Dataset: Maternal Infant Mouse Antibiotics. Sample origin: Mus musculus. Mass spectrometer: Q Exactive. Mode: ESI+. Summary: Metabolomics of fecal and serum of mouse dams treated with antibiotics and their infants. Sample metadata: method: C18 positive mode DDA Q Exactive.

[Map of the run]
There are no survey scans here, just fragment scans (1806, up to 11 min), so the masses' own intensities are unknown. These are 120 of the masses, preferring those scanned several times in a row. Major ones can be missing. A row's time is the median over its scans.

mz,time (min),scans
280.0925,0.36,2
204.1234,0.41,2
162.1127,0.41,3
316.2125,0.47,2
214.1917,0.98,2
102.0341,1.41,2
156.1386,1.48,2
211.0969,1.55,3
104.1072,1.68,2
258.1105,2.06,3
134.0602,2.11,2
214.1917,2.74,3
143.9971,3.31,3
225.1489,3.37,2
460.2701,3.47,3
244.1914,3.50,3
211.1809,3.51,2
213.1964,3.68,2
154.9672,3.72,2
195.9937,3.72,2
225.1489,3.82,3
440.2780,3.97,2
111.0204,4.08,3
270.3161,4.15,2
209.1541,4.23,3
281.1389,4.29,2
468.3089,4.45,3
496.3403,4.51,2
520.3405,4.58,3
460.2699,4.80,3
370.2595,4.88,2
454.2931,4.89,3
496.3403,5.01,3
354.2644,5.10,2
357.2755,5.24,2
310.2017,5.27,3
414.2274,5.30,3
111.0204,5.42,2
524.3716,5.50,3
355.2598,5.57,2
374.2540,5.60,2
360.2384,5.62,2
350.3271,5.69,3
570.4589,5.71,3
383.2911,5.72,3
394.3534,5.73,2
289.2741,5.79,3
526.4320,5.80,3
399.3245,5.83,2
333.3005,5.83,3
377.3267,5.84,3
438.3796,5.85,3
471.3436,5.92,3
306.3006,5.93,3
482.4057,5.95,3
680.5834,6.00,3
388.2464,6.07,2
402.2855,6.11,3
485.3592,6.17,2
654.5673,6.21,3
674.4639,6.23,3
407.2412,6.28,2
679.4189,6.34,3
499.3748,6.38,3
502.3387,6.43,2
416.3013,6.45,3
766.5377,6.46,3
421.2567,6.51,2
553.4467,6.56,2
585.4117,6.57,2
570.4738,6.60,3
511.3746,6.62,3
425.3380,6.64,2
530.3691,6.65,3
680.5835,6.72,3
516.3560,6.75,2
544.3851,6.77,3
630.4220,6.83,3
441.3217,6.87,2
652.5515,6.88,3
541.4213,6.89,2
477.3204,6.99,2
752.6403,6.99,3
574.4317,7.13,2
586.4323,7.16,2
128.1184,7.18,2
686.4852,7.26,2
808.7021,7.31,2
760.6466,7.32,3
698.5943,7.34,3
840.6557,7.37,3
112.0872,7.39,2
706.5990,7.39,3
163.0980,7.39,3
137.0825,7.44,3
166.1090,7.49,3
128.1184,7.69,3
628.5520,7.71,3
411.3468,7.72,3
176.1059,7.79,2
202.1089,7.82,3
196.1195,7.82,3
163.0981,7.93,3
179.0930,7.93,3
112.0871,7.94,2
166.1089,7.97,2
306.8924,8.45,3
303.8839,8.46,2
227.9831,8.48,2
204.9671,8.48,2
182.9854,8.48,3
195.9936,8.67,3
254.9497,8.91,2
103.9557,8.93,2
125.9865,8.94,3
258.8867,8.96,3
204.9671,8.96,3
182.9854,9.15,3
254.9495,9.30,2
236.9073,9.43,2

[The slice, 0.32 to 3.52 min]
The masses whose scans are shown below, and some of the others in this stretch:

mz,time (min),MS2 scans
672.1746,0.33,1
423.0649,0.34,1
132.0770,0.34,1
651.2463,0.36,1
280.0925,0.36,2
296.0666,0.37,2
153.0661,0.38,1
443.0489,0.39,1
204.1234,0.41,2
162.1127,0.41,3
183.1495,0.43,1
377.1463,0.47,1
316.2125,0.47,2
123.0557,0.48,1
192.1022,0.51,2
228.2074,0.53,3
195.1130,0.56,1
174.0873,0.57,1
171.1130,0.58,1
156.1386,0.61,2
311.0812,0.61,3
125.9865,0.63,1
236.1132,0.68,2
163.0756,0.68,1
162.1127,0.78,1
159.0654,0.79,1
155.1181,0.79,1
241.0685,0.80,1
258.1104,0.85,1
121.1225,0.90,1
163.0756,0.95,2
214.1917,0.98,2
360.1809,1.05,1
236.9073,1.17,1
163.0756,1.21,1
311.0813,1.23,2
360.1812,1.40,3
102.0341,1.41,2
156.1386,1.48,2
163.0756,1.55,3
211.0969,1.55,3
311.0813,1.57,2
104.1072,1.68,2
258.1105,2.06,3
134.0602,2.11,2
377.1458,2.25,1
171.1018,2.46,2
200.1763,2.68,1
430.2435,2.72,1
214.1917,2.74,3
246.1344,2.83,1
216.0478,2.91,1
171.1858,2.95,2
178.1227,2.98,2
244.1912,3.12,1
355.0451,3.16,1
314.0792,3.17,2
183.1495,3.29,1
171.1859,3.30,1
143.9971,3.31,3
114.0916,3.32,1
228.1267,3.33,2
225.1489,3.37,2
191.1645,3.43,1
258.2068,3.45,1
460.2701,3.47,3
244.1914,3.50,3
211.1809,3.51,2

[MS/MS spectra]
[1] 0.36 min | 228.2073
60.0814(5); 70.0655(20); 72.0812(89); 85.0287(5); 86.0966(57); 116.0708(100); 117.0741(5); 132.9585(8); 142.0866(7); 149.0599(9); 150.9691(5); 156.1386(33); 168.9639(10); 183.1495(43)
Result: Neutral losses: C2H7N to 183.1495. Tentative composition C12H26N3O+. A better scan would help confirm this.

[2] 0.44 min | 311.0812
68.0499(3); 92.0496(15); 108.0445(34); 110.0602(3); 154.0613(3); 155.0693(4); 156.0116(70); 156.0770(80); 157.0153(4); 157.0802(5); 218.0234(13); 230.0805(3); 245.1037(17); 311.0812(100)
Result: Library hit: Sulfadimethoxine; C12H14N4O4S; [M+H]+; COc1cc(NS(=O)(=O)c2ccc(N)cc2)nc(OC)n1. Alternative with the same formula: Sulfadoxine (COc1ncnc(NS(=O)(=O)c2ccc(N)cc2)c1OC). Compound class: Benzenoids / Benzene and substituted derivatives.

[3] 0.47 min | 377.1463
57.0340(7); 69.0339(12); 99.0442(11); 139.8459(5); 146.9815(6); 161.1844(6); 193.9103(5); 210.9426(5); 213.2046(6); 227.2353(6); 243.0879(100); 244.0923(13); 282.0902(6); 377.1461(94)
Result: [M+H]+ of C17H20N4O6; probably Riboflavin, Cc1cc2nc3c(=O)[nH]c(=O)nc-3n(CC(O)C(O)C(O)CO)c2cc1C or a near isomer. Likely class: Pteridines and derivatives. A better scan would help confirm this.
Ranked candidates for C17H20N4O6 [M+H]+: Riboflavin, Cc1cc2nc3c(=O)[nH]c(=O)nc-3n(CC(O)C(O)C(O)CO)c2cc1C 40% | Cc1ccc2c(nc3c(=O)[nH]c(=O)nc-3n2CC(O)C(O)C(O)CO)c1C 4% | other 56%

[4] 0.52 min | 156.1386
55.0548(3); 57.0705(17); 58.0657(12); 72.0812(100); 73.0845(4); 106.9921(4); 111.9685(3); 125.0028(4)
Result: Composition C9H18NO+; not identified further.

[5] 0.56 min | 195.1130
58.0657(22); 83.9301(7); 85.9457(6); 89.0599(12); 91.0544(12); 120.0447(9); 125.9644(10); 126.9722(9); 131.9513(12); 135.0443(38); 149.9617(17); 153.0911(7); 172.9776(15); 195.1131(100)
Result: Likely formula C10H14N2O2 ([M+H]+, ion C10H15N2O2+).

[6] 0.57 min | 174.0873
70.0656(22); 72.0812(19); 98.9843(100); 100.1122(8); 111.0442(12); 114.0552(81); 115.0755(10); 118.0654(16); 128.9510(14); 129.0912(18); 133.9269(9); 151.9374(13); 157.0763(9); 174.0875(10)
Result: Tentative composition C6H12N3O3+. This ion alone may not settle the call. Some main peaks are unassigned, so the spectrum may be mixed.

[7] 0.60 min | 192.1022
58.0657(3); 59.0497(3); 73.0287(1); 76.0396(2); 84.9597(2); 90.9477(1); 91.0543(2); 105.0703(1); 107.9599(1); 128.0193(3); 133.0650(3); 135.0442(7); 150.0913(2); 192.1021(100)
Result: Composition C11H14NO2+; not identified further.

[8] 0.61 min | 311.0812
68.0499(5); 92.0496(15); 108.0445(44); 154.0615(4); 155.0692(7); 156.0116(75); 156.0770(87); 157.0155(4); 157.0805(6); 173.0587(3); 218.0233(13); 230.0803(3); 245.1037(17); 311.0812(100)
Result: [M+H]+ of Sulfadimethoxine (C12H14N4O4S); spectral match. COc1cc(NS(=O)(=O)c2ccc(N)cc2)nc(OC)n1 The isomer Sulfadoxine (COc1ncnc(NS(=O)(=O)c2ccc(N)cc2)c1OC) fits about as well. Belongs to Benzenoids > Benzene and substituted derivatives.

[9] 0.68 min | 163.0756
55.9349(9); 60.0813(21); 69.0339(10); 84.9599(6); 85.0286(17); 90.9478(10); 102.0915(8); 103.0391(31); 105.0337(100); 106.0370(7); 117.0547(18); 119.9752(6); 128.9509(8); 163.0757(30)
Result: Composition C10H11O2+; not identified further. Possibly formed in the source.

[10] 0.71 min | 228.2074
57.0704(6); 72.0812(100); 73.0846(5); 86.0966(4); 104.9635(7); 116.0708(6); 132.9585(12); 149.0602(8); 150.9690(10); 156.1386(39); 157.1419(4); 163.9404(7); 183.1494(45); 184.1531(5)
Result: Composition C12H26N3O+; not identified further.

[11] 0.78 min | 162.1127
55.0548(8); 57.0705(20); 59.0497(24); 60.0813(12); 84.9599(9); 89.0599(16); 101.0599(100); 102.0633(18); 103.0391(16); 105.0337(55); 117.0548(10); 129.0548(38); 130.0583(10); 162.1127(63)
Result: Composition C7H16NO3+; not identified further.

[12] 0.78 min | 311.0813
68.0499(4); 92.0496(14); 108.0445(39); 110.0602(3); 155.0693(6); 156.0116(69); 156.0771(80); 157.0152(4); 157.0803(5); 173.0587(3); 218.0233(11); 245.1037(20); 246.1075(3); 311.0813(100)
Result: Putatively Sulfadimethoxine (C12H14N4O4S, [M+H]+): COc1cc(NS(=O)(=O)c2ccc(N)cc2)nc(OC)n1 The spectrum does not separate it from Sulfadoxine (COc1ncnc(NS(=O)(=O)c2ccc(N)cc2)c1OC). Compound class: Benzenoids / Benzene and substituted derivatives.

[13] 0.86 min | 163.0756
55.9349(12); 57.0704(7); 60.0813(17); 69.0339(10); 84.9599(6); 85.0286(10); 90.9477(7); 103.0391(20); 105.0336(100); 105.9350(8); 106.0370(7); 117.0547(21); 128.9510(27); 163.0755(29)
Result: Composition C10H11O2+; not identified further. Possibly formed in the source.

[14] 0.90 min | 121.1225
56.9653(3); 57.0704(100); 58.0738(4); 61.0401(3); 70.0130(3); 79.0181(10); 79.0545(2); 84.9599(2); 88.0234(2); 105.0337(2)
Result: Formula: undetermined. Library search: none.

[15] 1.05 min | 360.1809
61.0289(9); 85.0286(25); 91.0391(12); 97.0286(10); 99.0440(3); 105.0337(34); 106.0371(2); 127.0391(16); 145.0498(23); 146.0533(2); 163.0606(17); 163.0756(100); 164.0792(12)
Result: Composition C20H26NO5+; not identified further. Likely class: Benzene and substituted derivatives.

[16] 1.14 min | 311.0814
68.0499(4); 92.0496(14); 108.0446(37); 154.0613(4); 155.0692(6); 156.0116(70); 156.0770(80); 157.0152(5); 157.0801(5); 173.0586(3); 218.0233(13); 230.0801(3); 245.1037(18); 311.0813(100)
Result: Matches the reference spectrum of Sulfadimethoxine. Formula C12H14N4O4S, ion [M+H]+, structure COc1cc(NS(=O)(=O)c2ccc(N)cc2)nc(OC)n1. Could also be Sulfadoxine (COc1ncnc(NS(=O)(=O)c2ccc(N)cc2)c1OC).

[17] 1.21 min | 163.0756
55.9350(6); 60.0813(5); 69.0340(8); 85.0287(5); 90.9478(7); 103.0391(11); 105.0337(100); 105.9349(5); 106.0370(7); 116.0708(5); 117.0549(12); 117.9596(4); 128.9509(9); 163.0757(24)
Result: Composition C10H11O2+; not identified further. Possibly formed in the source.

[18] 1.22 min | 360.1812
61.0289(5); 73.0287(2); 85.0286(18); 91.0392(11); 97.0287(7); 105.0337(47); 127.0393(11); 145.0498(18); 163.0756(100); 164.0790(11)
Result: Composition C20H26NO5+; not identified further. Likely class: Benzene and substituted derivatives.

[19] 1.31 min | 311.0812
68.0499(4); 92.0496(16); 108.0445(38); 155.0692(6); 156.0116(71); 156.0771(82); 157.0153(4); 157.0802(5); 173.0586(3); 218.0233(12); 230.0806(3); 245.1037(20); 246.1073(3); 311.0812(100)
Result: Level 2: Sulfadimethoxine | C12H14N4O4S | [M+H]+ | COc1cc(NS(=O)(=O)c2ccc(N)cc2)nc(OC)n1 Ambiguous: Sulfadoxine (COc1ncnc(NS(=O)(=O)c2ccc(N)cc2)c1OC) fits too.

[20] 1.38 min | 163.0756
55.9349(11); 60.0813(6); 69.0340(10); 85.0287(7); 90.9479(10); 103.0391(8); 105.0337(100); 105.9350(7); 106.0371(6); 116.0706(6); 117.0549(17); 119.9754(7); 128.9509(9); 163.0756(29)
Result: Composition C10H11O2+; not identified further. Possibly formed in the source.

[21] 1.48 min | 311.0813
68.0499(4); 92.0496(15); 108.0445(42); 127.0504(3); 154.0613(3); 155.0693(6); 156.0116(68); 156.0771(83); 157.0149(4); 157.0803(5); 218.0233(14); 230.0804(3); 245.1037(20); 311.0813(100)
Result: Neutral formula C12H14N4O4S ([M+H]+); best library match Sulfadimethoxine, SMILES COc1cc(NS(=O)(=O)c2ccc(N)cc2)nc(OC)n1. The isomer Sulfadoxine (COc1ncnc(NS(=O)(=O)c2ccc(N)cc2)c1OC) fits about as well.

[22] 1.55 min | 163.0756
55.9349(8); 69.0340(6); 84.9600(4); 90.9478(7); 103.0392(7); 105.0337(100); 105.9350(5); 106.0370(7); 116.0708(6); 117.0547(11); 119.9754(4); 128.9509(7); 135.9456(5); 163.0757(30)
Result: Composition C10H11O2+; not identified further. Possibly formed in the source.

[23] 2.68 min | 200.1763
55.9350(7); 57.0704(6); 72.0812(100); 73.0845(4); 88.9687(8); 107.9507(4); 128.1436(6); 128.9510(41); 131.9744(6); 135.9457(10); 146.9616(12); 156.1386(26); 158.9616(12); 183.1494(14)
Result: Neutral losses: NH3 to 183.1494. Likely formula C10H18N2O ([M+NH4]+, ion C10H22N3O+).

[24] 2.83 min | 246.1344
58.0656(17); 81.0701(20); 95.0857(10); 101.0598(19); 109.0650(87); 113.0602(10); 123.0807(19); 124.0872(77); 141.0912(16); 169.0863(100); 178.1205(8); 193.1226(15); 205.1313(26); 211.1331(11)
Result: Composition C11H20NO5+; not identified further.

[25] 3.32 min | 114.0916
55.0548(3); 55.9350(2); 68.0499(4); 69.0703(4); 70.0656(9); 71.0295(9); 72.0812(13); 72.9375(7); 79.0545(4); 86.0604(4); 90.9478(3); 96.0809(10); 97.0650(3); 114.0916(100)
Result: Composition C6H12NO+; not identified further.

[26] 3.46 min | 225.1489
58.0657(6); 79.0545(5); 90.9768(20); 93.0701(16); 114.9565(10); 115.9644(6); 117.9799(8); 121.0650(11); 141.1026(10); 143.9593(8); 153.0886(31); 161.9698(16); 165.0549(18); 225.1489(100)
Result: Tentative composition C13H21O3+.

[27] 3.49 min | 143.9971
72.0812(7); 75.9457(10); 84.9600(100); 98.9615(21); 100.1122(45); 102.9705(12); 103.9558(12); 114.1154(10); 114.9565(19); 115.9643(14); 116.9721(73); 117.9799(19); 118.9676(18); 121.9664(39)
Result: Reads as inorganic or metal-containing ion.

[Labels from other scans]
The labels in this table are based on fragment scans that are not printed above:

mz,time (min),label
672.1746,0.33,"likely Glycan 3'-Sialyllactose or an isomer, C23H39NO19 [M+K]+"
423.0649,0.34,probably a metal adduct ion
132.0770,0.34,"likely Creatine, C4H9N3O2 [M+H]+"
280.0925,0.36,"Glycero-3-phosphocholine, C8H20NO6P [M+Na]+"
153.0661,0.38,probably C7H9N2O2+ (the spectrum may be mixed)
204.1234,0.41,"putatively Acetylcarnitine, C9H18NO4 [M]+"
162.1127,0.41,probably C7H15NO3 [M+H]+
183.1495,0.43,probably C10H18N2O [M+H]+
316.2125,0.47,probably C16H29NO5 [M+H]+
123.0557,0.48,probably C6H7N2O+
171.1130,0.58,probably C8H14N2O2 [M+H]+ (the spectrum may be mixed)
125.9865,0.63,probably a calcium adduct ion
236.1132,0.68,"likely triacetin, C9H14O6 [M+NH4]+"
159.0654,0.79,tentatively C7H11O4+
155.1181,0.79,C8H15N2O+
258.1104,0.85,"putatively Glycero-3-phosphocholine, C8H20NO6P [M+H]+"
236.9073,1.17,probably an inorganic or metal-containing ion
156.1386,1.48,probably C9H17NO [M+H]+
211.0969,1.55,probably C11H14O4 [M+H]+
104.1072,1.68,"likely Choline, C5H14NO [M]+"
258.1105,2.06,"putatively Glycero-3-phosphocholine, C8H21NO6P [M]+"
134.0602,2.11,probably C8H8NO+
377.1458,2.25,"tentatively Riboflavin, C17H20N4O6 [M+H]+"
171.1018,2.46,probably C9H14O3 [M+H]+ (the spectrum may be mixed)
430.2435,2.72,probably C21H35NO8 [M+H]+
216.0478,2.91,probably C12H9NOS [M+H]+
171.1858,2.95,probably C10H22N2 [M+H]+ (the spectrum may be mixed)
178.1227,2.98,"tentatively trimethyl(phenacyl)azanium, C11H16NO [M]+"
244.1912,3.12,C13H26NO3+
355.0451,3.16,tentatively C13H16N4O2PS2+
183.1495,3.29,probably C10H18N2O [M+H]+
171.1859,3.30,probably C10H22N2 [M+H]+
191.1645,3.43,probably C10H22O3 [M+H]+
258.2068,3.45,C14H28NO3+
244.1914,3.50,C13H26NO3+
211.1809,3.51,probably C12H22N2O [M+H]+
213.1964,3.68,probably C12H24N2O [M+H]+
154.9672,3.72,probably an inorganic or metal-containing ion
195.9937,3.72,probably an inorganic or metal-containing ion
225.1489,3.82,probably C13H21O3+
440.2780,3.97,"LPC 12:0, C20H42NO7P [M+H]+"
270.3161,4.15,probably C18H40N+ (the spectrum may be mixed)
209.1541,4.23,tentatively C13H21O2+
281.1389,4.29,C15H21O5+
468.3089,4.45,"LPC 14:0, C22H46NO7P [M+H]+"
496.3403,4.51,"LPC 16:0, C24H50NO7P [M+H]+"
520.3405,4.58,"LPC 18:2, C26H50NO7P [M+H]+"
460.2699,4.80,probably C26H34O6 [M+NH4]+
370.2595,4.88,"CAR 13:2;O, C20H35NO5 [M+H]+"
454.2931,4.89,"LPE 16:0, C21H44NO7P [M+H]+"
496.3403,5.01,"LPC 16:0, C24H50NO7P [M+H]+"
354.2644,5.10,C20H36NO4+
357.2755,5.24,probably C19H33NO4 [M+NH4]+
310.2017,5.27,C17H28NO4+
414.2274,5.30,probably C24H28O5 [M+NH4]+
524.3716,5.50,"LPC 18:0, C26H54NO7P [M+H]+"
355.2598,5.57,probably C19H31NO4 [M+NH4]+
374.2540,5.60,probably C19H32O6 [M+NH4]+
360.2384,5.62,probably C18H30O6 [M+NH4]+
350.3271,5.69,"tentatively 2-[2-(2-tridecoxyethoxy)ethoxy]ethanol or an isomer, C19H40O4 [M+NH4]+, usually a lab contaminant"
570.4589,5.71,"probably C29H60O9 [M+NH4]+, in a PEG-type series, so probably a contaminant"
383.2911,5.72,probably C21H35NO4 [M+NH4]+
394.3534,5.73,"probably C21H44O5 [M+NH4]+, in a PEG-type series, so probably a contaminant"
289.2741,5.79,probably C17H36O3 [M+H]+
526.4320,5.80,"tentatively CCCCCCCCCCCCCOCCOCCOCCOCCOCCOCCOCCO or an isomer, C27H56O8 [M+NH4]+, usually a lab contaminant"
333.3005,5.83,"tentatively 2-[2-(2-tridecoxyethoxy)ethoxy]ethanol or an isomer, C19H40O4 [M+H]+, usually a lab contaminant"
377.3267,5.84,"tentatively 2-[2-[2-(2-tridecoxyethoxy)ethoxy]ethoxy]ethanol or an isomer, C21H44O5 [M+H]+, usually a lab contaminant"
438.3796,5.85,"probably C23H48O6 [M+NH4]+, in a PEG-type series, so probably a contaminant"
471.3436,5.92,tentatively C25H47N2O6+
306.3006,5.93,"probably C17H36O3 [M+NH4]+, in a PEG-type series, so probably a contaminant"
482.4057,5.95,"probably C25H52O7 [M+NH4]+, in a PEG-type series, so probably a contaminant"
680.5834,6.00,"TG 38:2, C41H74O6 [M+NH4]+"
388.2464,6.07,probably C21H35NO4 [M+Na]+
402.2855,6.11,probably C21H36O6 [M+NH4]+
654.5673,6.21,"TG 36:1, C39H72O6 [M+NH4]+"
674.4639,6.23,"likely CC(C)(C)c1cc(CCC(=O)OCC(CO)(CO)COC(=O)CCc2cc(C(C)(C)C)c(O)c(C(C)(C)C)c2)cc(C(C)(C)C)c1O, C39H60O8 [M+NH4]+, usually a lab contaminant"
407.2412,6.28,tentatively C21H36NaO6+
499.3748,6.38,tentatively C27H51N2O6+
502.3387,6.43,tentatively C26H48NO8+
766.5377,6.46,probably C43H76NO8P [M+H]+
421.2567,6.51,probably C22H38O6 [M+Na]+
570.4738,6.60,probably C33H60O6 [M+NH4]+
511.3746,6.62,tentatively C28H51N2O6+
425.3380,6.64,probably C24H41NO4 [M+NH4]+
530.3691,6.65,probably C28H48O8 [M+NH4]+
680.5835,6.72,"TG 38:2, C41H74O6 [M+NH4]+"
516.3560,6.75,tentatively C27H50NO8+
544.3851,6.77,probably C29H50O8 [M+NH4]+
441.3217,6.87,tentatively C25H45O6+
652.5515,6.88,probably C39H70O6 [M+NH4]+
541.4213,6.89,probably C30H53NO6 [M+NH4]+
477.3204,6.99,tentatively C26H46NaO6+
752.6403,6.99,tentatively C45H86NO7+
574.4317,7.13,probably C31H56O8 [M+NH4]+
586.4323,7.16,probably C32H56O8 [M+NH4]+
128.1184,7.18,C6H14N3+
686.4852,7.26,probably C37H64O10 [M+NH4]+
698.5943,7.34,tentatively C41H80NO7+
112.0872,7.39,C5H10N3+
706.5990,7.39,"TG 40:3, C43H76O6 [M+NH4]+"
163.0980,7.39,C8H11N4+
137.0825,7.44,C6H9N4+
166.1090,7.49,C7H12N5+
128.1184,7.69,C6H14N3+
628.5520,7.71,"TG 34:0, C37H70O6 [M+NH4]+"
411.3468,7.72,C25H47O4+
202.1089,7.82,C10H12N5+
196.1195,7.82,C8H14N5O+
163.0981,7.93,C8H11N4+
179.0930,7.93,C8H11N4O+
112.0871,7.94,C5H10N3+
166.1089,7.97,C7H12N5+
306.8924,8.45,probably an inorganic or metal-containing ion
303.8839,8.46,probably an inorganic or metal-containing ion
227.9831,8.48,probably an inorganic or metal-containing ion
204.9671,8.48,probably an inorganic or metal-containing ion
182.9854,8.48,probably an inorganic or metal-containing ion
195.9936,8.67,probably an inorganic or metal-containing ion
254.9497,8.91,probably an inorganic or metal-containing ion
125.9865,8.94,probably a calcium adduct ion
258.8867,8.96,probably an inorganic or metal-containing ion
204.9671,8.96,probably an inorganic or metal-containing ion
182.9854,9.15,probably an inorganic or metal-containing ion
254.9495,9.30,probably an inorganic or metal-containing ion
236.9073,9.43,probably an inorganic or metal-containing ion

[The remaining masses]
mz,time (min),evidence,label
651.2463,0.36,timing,probably [M+NH4]+ of the molecule that gives 672.1746 (likely Glycan 3'-Sialyllactose or an isomer)
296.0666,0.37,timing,probably [M+K]+ of the molecule that gives 280.0925 (Glycero-3-phosphocholine)
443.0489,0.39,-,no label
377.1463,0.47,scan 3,"likely Riboflavin or an isomer, C17H20N4O6 [M+H]+"
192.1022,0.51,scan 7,C11H14NO2+
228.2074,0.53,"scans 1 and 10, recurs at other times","tentatively C12H26N3O+ (perhaps background, or a peak's tail)"
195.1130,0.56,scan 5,probably C10H14N2O2 [M+H]+
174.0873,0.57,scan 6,tentatively C6H12N3O3+ (the spectrum may be mixed)
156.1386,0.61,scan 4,C9H18NO+
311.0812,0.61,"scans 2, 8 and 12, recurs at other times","putatively Sulfadimethoxine or an isomer, C12H14N4O4S [M+H]+, often an added standard (perhaps background, or a peak's tail)"
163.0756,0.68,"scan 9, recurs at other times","C10H11O2+ (perhaps background, or a peak's tail)"
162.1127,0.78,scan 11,C7H16NO3+
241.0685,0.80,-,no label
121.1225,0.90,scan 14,no label
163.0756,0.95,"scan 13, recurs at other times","C10H11O2+ (perhaps background, or a peak's tail)"
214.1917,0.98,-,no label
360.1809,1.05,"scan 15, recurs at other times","C20H26NO5+ (perhaps background, or a peak's tail)"
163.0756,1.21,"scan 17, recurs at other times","C10H11O2+ (perhaps background, or a peak's tail)"
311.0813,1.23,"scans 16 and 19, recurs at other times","putatively Sulfadimethoxine or an isomer, C12H14N4O4S [M+H]+, often an added standard (perhaps background, or a peak's tail)"
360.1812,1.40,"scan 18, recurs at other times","C20H26NO5+ (perhaps background, or a peak's tail)"
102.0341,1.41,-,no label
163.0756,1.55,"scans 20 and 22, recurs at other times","C10H11O2+ (perhaps background, or a peak's tail)"
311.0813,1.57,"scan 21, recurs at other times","putatively Sulfadimethoxine or an isomer, C12H14N4O4S [M+H]+, often an added standard (perhaps background, or a peak's tail)"
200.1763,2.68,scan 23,probably C10H18N2O [M+NH4]+
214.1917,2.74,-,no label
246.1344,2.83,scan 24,C11H20NO5+
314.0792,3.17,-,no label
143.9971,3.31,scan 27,probably an inorganic or metal-containing ion
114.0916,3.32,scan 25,C6H12NO+
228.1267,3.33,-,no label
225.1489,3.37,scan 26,tentatively C13H21O3+
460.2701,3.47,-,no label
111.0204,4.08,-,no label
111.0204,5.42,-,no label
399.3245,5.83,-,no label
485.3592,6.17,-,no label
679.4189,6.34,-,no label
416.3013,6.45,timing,probably [M+NH4]+ of the molecule that gives 421.2567 (C22H38O6)
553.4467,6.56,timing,probably [M+H]+ of the molecule that gives 570.4738 (C33H60O6)
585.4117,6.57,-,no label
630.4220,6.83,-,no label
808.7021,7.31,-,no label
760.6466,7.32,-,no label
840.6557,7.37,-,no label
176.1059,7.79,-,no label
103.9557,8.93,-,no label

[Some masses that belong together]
- At 0.33 min, 2 masses probably come from one molecule, likely Glycan 3'-Sialyllactose or an isomer (C23H39NO19): 672.1746 [M+K]+ and 651.2463 [M+NH4]+.
- At 0.36 min, 2 masses probably come from one molecule, Glycero-3-phosphocholine (C8H20NO6P): 280.0925 [M+Na]+ and 296.0666 [M+K]+.
- At 6.51 min, 2 masses probably come from one molecule, C22H38O6: 421.2567 [M+Na]+ and 416.3013 [M+NH4]+.
- At 6.60 min, 2 masses probably come from one molecule, C33H60O6: 570.4738 [M+NH4]+ and 553.4467 [M+H]+.